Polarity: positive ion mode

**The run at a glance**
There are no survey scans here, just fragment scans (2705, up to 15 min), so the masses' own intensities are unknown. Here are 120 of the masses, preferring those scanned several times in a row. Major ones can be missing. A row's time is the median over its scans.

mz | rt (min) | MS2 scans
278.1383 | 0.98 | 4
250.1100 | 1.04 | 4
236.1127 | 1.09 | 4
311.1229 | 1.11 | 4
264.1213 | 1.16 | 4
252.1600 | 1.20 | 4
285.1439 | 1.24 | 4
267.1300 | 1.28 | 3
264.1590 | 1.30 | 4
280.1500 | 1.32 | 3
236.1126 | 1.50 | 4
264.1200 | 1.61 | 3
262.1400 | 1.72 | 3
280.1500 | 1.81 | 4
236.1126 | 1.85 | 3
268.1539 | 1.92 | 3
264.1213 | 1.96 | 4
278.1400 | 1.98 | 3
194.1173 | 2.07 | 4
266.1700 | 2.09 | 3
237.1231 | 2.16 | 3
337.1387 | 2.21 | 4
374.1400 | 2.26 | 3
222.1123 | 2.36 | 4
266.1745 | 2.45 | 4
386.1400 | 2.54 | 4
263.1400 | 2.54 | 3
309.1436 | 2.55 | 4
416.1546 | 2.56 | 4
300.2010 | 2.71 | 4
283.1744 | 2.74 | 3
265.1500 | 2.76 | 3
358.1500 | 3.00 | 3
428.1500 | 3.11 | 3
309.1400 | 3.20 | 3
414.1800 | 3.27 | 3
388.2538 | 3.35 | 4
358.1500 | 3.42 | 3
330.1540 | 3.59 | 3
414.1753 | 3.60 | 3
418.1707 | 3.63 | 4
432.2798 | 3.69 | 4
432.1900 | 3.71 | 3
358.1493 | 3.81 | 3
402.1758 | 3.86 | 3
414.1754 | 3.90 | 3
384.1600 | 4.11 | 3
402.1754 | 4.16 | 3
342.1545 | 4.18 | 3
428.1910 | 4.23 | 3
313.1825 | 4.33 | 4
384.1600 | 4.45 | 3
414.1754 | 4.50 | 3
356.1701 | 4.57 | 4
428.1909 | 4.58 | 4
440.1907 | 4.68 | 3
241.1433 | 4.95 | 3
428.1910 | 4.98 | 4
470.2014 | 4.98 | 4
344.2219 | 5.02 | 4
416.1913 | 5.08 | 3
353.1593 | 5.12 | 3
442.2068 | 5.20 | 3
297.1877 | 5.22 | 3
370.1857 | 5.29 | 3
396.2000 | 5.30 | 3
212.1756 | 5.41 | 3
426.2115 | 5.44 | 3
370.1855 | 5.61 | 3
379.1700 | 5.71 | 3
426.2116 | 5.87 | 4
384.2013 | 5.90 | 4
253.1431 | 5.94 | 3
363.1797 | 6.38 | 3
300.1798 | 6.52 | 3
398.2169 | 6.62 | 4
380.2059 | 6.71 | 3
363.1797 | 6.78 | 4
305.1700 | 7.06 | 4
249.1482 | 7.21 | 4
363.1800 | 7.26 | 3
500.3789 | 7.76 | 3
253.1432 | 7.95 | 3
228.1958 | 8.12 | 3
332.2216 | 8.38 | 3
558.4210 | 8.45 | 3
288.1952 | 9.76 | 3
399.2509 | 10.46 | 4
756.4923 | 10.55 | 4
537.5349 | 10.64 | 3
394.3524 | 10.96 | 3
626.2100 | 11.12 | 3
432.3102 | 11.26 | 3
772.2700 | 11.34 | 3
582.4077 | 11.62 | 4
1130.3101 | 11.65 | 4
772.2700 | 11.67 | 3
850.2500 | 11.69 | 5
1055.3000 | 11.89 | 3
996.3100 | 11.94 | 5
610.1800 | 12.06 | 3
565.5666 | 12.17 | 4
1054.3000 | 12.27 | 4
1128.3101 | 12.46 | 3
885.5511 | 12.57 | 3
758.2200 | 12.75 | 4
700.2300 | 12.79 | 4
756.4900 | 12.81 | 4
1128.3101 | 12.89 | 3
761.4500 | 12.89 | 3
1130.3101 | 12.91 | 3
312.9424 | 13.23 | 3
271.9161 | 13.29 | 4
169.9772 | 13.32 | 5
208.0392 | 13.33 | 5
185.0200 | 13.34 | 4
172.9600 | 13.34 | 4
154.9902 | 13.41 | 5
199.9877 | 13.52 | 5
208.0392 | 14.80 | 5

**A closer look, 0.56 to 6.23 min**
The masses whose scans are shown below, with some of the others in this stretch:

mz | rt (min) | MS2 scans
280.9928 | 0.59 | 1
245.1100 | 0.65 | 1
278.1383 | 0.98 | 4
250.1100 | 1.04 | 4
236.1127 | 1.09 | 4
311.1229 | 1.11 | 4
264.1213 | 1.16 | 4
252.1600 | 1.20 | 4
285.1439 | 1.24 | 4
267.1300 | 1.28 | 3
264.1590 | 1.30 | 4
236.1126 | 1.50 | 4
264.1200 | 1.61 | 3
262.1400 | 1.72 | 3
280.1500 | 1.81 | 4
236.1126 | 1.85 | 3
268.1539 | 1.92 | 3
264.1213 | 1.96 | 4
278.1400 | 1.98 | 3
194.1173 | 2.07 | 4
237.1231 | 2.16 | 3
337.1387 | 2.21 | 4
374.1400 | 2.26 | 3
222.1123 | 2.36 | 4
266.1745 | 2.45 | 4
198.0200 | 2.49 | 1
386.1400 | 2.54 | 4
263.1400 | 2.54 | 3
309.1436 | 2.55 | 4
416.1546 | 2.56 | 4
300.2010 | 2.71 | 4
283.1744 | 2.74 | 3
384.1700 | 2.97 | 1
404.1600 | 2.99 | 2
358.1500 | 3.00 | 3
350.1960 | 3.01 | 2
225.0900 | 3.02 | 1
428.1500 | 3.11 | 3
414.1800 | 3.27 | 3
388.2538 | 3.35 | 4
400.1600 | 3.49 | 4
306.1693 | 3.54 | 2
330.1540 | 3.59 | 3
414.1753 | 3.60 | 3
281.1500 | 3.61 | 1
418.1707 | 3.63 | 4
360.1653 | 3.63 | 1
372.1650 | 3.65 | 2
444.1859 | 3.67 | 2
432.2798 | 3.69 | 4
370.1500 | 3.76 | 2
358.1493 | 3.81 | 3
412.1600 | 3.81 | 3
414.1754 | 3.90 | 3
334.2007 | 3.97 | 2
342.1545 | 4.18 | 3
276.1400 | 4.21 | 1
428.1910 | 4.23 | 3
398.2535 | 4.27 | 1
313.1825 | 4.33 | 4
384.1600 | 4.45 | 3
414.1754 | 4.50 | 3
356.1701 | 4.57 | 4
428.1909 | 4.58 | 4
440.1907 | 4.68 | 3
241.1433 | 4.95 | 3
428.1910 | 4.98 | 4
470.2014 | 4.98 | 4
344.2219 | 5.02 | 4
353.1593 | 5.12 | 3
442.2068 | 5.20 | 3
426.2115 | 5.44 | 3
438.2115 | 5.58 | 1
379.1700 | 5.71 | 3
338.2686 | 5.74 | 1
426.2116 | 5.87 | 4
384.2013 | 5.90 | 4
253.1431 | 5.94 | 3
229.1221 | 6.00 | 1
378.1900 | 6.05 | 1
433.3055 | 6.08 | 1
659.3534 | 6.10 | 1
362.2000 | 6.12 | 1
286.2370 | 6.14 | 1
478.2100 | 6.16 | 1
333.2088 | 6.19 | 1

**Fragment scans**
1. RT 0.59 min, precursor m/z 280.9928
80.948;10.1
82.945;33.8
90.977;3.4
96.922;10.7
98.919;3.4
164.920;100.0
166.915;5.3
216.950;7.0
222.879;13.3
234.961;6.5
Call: Likely inorganic or metal-containing ion.

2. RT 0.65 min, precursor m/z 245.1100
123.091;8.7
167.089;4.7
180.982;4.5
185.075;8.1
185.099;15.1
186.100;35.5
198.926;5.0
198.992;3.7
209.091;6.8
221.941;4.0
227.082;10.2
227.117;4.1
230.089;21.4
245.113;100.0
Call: No annotation.

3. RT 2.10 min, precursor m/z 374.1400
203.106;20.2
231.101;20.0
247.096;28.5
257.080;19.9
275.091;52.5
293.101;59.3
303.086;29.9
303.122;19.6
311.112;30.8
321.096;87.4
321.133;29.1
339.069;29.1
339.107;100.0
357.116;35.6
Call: Probably not a sample metabolite as such: calcium adduct ion, CaC16H29NO4Cl+.

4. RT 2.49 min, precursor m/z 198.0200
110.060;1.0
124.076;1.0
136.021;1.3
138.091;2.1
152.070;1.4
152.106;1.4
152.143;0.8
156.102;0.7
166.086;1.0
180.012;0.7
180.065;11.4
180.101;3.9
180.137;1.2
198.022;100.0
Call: Fragments with one fitting formula: 110.060 C6H8NO+.

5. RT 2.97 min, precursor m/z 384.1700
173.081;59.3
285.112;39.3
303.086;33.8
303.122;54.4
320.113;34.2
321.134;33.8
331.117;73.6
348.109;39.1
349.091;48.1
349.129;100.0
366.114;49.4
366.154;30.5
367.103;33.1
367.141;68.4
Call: Fragments with one fitting formula: 173.081 C8H13O4+.

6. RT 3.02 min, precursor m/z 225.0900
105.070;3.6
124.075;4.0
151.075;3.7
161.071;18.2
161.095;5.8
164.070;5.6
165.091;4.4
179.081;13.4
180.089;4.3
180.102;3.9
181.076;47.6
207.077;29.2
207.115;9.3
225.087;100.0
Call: Fragments with one fitting formula: 151.075 C9H11O2+, 105.070 C8H9+.

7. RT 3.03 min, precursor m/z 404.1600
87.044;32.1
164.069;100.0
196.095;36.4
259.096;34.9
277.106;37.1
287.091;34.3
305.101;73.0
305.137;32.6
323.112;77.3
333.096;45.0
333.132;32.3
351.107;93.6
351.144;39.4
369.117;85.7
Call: Likely metal adduct ion.

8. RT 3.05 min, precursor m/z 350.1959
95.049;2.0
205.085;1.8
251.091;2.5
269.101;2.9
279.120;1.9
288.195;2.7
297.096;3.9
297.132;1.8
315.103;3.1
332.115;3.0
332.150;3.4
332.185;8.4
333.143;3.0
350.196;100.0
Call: Best ion formula, uncertain: C19H28NO5+. A better scan would help confirm this.
Peaks:
- 95.049 C6H7O+
- 205.085 C12H13O3+
- 251.091 C13H15O5+ loss of C6H13N
- 288.195 C18H26NO2+ loss of CH2O3
- 332.185 C19H26NO4+ loss of H2O
- 350.196 precursor

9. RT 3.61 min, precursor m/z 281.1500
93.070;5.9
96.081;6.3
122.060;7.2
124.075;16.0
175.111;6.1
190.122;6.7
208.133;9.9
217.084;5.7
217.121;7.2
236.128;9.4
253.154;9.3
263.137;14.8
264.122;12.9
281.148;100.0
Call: The ion is C14H21N2O4+.
Peaks:
- 93.070 C7H9+
- 96.081 C6H10N+
- 122.060 C7H8NO+
- 124.075 C7H10NO+
- 175.111 C12H15O+
- 190.122 C12H16NO+ loss of C2H5NO3
- 208.133 C12H18NO2+ loss of C2H3NO2
- 236.128 C13H18NO3+ loss of CH3NO
- 253.154 C13H21N2O3+ loss of CO
- 264.122 C14H18NO4+ loss of NH3
- 281.148 precursor

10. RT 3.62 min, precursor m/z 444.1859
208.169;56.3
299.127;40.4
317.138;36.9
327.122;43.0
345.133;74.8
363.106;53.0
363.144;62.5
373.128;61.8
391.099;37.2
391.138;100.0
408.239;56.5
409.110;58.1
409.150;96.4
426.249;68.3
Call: The ion is C20H30NO10+.
Peaks:
- 208.169 C13H22NO+
- 299.127 C18H19O4+
- 317.138 C18H21O5+
- 327.122 C19H19O5+
- 345.133 C19H21O6+
- 363.106 C18H19O8+
- 363.144 C19H23O7+
- 373.128 C20H21O7+
- 391.138 C20H23O8+ loss of 2 H2O + NH3
- 409.150 C20H25O9+ loss of H2O + NH3

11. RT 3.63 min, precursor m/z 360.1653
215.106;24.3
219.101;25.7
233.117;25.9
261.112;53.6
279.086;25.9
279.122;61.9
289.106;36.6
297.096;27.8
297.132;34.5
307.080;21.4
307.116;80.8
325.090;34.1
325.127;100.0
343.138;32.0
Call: Ion C16H26NO8+, likely [M+NH4]+ of C16H22O8; structure open.
Peaks:
- 215.106 C14H15O2+
- 219.101 C13H15O3+
- 233.117 C14H17O3+
- 261.112 C15H17O4+
- 279.086 C14H15O6+
- 279.122 C15H19O5+
- 289.106 C16H17O5+
- 297.096 C14H17O7+
- 297.132 C15H21O6+ loss of CH5NO2
- 307.116 C16H19O6+ loss of 2 H2O + NH3
- 325.127 C16H21O7+ loss of H2O + NH3
- 343.138 C16H23O8+ loss of NH3

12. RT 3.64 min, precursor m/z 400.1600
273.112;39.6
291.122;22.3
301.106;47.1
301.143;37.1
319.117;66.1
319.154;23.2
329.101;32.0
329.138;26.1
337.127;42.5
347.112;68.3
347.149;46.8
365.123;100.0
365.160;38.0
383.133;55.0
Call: The ion is C18H26NO9+.
Peaks:
- 273.112 C16H17O4+
- 291.122 C16H19O5+
- 301.106 C17H17O5+
- 319.117 C17H19O6+
- 329.101 C18H17O6+
- 337.127 C17H21O7+ loss of CH5NO2
- 347.112 C18H19O7+ loss of 2 H2O + NH3
- 365.123 C18H21O8+ loss of H2O + NH3
- 383.133 C18H23O9+ loss of NH3

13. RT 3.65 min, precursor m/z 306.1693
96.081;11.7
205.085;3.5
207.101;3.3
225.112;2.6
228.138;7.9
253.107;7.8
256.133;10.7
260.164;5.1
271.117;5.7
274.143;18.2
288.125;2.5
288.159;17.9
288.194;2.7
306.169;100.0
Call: Ion C17H24NO4+, likely [M+H]+ of C17H23NO4; structure open.
Peaks:
- 96.081 C6H10N+
- 205.085 C12H13O3+
- 207.101 C12H15O3+ loss of C5H9NO
- 225.112 C12H17O4+ loss of C5H7N
- 228.138 C15H18NO+ loss of C2H6O3
- 256.133 C16H18NO2+
- 260.164 C16H22NO2+ loss of CH2O2
- 274.143 C16H20NO3+ loss of CH4O
- 288.159 C17H22NO3+ loss of H2O
- 306.169 precursor

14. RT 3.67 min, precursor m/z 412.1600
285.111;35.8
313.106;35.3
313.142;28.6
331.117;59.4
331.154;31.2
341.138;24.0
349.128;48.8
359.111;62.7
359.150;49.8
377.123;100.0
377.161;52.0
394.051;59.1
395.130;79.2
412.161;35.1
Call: The ion is C19H26NO9+.
Peaks:
- 285.111 C17H17O4+
- 313.106 C18H17O5+
- 331.117 C18H19O6+
- 349.128 C18H21O7+ loss of CH5NO2
- 359.111 C19H19O7+ loss of 2 H2O + NH3
- 377.123 C19H21O8+ loss of H2O + NH3
- 412.161 precursor

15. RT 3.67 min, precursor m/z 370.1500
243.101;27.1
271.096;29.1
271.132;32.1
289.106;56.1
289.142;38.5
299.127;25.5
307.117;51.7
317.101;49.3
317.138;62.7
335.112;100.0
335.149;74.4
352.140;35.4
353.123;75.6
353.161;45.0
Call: The ion is C17H24NO8+.
Peaks:
- 243.101 C15H15O3+
- 271.096 C16H15O4+
- 289.106 C16H17O5+
- 307.117 C16H19O6+ loss of CH5NO2
- 317.101 C17H17O6+ loss of 2 H2O + NH3
- 335.112 C17H19O7+ loss of H2O + NH3
- 352.140 C17H22NO7+ loss of H2O
- 353.123 C17H21O8+ loss of NH3

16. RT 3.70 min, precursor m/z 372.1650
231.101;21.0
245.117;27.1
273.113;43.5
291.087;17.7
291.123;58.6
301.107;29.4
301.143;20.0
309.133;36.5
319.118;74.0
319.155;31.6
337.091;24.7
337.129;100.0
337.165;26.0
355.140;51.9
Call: Ion C17H26NO8+, likely [M+NH4]+ of C17H22O8; structure open.
Peaks:
- 231.101 C14H15O3+
- 245.117 C15H17O3+
- 273.113 C16H17O4+
- 291.123 C16H19O5+
- 301.107 C17H17O5+
- 309.133 C16H21O6+ loss of CH5NO2
- 319.118 C17H19O6+ loss of 2 H2O + NH3
- 337.129 C17H21O7+ loss of H2O + NH3

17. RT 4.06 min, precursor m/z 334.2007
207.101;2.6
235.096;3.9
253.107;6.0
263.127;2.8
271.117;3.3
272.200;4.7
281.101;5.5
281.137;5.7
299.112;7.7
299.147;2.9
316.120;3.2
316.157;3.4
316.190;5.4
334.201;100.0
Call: Ion C19H28NO4+, likely [M+H]+ of C19H27NO4; structure open.
Peaks:
- 207.101 C12H15O3+
- 235.096 C13H15O4+ loss of C6H13N
- 263.127 C15H19O4+ loss of C4H9N
- 272.200 C18H26NO+ loss of CH2O3
- 316.190 C19H26NO3+ loss of H2O
- 334.201 precursor

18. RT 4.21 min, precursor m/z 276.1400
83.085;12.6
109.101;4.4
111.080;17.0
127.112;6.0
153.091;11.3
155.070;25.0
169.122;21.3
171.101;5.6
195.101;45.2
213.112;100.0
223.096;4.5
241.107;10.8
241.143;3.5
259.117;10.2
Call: Fragments with one fitting formula: 111.080 C7H11O+, 83.085 C6H11+.

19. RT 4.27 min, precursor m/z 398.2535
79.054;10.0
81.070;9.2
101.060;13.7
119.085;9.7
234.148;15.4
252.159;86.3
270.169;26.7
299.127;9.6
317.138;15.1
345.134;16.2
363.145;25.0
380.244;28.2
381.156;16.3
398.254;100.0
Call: Candidate ion formulas, none certain: C21H36NO6+ 0.89. If right, neutral C21H35NO6, [M+H]+. Assuming C21H36NO6+: assigned product ions: 380.244 C21H34NO5+, 270.169 C14H24NO4+, 252.159 C14H22NO3+, 234.148 C14H20NO2+, 119.085 C9H11+, 101.060 C5H9O2+, 81.070 C6H9+, 79.054 C6H7+. Precursor loses H2O to 380.244.

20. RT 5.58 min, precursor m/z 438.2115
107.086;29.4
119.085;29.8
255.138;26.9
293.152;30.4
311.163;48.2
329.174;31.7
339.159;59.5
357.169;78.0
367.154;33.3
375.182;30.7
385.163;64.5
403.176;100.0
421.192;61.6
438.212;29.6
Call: Ion C22H32NO8+, likely [M+NH4]+ of C22H28O8; structure open.
Peaks:
- 107.086 C8H11+
- 119.085 C9H11+
- 255.138 C17H19O2+
- 293.152 C20H21O2+
- 311.163 C20H23O3+
- 329.174 C20H25O4+
- 339.159 C21H23O4+
- 357.169 C21H25O5+
- 367.154 C22H23O5+
- 385.163 C22H25O6+ loss of 2 H2O + NH3
- 438.212 precursor

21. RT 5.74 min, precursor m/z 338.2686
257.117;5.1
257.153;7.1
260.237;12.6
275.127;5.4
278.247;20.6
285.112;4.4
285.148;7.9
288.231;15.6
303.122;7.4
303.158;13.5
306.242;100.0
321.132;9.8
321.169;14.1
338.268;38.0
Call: Ion C20H36NO3+, likely [M+H]+ of C20H35NO3; structure open.
Peaks:
- 260.237 C18H30N+ loss of C2H6O3
- 278.247 C18H32NO+ loss of C2H4O2
- 288.231 C19H30NO+
- 306.242 C19H32NO2+ loss of CH4O
- 338.268 precursor

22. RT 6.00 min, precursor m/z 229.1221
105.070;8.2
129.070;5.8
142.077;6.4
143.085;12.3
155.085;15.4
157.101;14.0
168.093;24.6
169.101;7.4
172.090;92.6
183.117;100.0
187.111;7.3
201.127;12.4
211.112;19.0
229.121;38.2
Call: The ion is C15H17O2+.
Peaks:
- 105.070 C8H9+
- 129.070 C10H9+
- 143.085 C11H11+ loss of C4H6O2
- 155.085 C12H11+ loss of C3H6O2
- 157.101 C12H13+ loss of C3H4O2
- 168.093 C13H12+•
- 169.101 C13H13+ loss of C2H4O2
- 183.117 C14H15+ loss of CH2O2
- 187.111 C13H15O+ loss of C2H2O
- 201.127 C14H17O+ loss of CO
- 211.112 C15H15O+ loss of H2O
- 229.121 precursor

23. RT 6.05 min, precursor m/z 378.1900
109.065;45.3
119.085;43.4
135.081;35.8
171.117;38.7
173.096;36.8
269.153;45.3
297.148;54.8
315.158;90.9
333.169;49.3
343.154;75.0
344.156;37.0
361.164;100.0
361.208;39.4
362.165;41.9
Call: Ion C20H28NO6+, likely [M+NH4]+ of C20H24O6; structure open.
Peaks:
- 109.065 C7H9O+
- 119.085 C9H11+
- 135.081 C9H11O+
- 171.117 C13H15+
- 173.096 C12H13O+
- 269.153 C18H21O2+
- 297.148 C19H21O3+
- 315.158 C19H23O4+ loss of CH5NO2
- 333.169 C19H25O5+ loss of CH3NO
- 343.154 C20H23O5+ loss of H2O + NH3
- 361.164 C20H25O6+ loss of NH3

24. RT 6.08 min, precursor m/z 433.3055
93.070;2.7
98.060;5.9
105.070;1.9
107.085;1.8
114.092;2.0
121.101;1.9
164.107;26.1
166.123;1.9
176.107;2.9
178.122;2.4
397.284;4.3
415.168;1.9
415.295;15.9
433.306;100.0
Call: The ion is C25H41N2O4+.
Peaks:
- 93.070 C7H9+
- 98.060 C5H8NO+
- 105.070 C8H9+
- 107.085 C8H11+
- 114.092 C6H12NO+
- 164.107 C10H14NO+
- 166.123 C10H16NO+
- 176.107 C11H14NO+
- 178.122 C11H16NO+
- 397.284 C25H37N2O2+ loss of 2 H2O
- 415.295 C25H39N2O3+ loss of H2O
- 433.306 precursor

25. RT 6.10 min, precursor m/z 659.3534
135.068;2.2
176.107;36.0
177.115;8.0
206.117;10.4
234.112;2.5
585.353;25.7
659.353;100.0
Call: Candidate ion formulas, none certain: C35H51N2O10+ 0.24. Precursor loses C2H2O3 to 585.353.

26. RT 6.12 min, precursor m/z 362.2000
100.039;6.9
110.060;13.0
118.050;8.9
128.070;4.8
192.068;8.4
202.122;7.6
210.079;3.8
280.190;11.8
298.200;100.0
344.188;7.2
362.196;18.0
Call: Candidate ion formulas, none certain: C17H32NO5S+ 0.24. Fragments with one fitting formula: 118.050 C4H8NO3+, 110.060 C6H8NO+, 100.039 C4H6NO2+.

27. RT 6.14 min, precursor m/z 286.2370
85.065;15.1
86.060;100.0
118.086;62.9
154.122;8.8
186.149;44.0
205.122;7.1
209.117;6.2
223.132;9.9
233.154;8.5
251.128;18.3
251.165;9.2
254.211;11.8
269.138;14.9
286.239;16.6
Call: Ion C16H32NO3+, likely [M+H]+ of C16H31NO3; structure open.
Peaks:
- 85.065 C5H9O+
- 86.060 C4H8NO+
- 118.086 C5H12NO2+
- 154.122 C9H16NO+
- 186.149 C10H20NO2+
- 254.211 C15H28NO2+ loss of CH4O
- 286.239 precursor

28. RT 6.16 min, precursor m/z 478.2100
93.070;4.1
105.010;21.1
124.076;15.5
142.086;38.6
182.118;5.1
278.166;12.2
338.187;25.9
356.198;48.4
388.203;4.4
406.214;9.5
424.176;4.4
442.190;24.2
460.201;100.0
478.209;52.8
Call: Candidate ion formulas, none certain: C23H33N3O6P+ 0.60; C24H33ClN3O5+ 0.22. If right, neutral C23H32N3O6P, [M+H]+. Assuming C23H33N3O6P+: peaks explained: 460.201 C23H31N3O5P+, 424.176 C23H27N3O3P+, 406.214 C22H33NO4P+, 388.203 C22H31NO3P+, 338.187 C18H29NO3P+, 182.118 C10H16NO2+, 142.086 C7H12NO2+, 124.076 C7H10NO+, 93.070 C7H9+.

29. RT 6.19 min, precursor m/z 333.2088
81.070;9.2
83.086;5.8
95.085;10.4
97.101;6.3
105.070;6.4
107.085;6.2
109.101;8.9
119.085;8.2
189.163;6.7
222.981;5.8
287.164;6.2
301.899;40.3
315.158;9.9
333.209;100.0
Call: Fragments with one fitting formula: 119.085 C9H11+, 109.101 C8H13+, 107.085 C8H11+, 105.070 C8H9+, 97.101 C7H13+, 95.085 C7H11+, 83.086 C6H11+, 81.070 C6H9+.

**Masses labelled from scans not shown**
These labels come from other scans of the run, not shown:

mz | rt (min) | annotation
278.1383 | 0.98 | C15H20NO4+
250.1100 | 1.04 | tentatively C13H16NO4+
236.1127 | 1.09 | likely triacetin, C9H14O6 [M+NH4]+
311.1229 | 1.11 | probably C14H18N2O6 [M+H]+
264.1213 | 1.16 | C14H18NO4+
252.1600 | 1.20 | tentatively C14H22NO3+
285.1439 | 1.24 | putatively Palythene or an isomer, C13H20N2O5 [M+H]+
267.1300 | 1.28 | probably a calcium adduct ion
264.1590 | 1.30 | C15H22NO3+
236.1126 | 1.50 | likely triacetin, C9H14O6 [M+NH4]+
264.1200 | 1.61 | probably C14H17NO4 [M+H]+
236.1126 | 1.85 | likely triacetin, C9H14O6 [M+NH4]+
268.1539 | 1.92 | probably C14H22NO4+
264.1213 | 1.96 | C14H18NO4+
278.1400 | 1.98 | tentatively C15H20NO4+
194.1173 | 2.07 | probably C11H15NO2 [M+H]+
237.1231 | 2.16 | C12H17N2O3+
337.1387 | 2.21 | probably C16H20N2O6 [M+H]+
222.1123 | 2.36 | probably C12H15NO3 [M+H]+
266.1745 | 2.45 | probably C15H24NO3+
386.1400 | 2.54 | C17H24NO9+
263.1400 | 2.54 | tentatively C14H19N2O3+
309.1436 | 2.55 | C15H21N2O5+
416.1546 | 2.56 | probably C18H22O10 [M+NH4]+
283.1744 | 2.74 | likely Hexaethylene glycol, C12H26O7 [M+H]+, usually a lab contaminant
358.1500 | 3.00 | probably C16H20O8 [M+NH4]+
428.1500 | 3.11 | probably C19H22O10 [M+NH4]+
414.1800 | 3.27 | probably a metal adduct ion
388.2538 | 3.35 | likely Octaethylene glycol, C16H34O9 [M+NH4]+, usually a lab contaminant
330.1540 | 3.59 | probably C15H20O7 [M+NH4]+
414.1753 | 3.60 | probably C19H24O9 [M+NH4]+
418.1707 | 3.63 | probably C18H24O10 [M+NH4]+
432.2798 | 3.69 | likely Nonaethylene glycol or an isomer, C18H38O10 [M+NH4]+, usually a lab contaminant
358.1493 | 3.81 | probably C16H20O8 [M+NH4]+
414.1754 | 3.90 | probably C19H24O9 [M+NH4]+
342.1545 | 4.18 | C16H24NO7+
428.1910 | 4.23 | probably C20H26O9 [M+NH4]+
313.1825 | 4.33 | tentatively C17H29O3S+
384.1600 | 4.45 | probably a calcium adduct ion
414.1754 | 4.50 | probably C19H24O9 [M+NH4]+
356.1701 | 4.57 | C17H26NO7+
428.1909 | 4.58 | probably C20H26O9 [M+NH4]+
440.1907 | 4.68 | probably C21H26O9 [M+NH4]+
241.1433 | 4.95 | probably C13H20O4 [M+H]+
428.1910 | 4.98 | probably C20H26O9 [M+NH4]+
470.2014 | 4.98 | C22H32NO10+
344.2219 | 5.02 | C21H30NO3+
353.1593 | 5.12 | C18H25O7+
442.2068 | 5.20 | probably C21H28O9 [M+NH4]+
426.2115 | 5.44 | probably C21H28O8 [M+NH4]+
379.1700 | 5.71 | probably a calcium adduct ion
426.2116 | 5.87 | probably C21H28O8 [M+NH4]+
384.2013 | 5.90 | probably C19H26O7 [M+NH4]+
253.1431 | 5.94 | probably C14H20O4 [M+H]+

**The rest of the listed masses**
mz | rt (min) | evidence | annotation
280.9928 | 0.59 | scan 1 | probably an inorganic or metal-containing ion
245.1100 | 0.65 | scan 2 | unknown
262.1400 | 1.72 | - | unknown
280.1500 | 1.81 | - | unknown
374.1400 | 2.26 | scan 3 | probably a calcium adduct ion
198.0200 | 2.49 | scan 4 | unknown
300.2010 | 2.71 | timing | probably [M+NH4]+ of the molecule that gives 283.1744 (likely Hexaethylene glycol), usually a lab contaminant
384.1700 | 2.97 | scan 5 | unknown
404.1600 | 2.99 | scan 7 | probably a metal adduct ion
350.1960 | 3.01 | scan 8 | tentatively C19H28NO5+
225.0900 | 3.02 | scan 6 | unknown
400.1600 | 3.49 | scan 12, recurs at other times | C18H26NO9+ (perhaps background, or a peak's tail)
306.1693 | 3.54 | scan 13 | probably C17H23NO4 [M+H]+
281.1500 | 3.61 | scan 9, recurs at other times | C14H21N2O4+ (perhaps background, or a peak's tail)
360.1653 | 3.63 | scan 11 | probably C16H22O8 [M+NH4]+
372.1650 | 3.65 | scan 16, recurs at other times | probably C17H22O8 [M+NH4]+ (perhaps background, or a peak's tail)
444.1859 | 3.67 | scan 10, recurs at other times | C20H30NO10+ (perhaps background, or a peak's tail)
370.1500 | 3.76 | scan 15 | C17H24NO8+
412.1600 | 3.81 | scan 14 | C19H26NO9+
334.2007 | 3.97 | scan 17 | probably C19H27NO4 [M+H]+
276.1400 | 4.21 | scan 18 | unknown
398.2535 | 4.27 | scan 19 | unknown
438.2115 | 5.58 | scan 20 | probably C22H28O8 [M+NH4]+
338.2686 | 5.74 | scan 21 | probably C20H35NO3 [M+H]+
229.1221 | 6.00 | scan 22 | C15H17O2+
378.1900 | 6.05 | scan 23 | probably C20H24O6 [M+NH4]+
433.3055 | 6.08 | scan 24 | C25H41N2O4+
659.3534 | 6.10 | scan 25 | unknown
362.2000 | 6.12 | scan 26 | unknown
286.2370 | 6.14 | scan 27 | probably C16H31NO3 [M+H]+
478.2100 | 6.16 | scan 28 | unknown
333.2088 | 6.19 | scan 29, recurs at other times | unknown (perhaps background, or a peak's tail)

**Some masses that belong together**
- At 2.74 min, 2 masses probably come from one molecule, likely Hexaethylene glycol (C12H26O7), usually a lab contaminant: 283.1744 [M+H]+ and 300.2010 [M+NH4]+.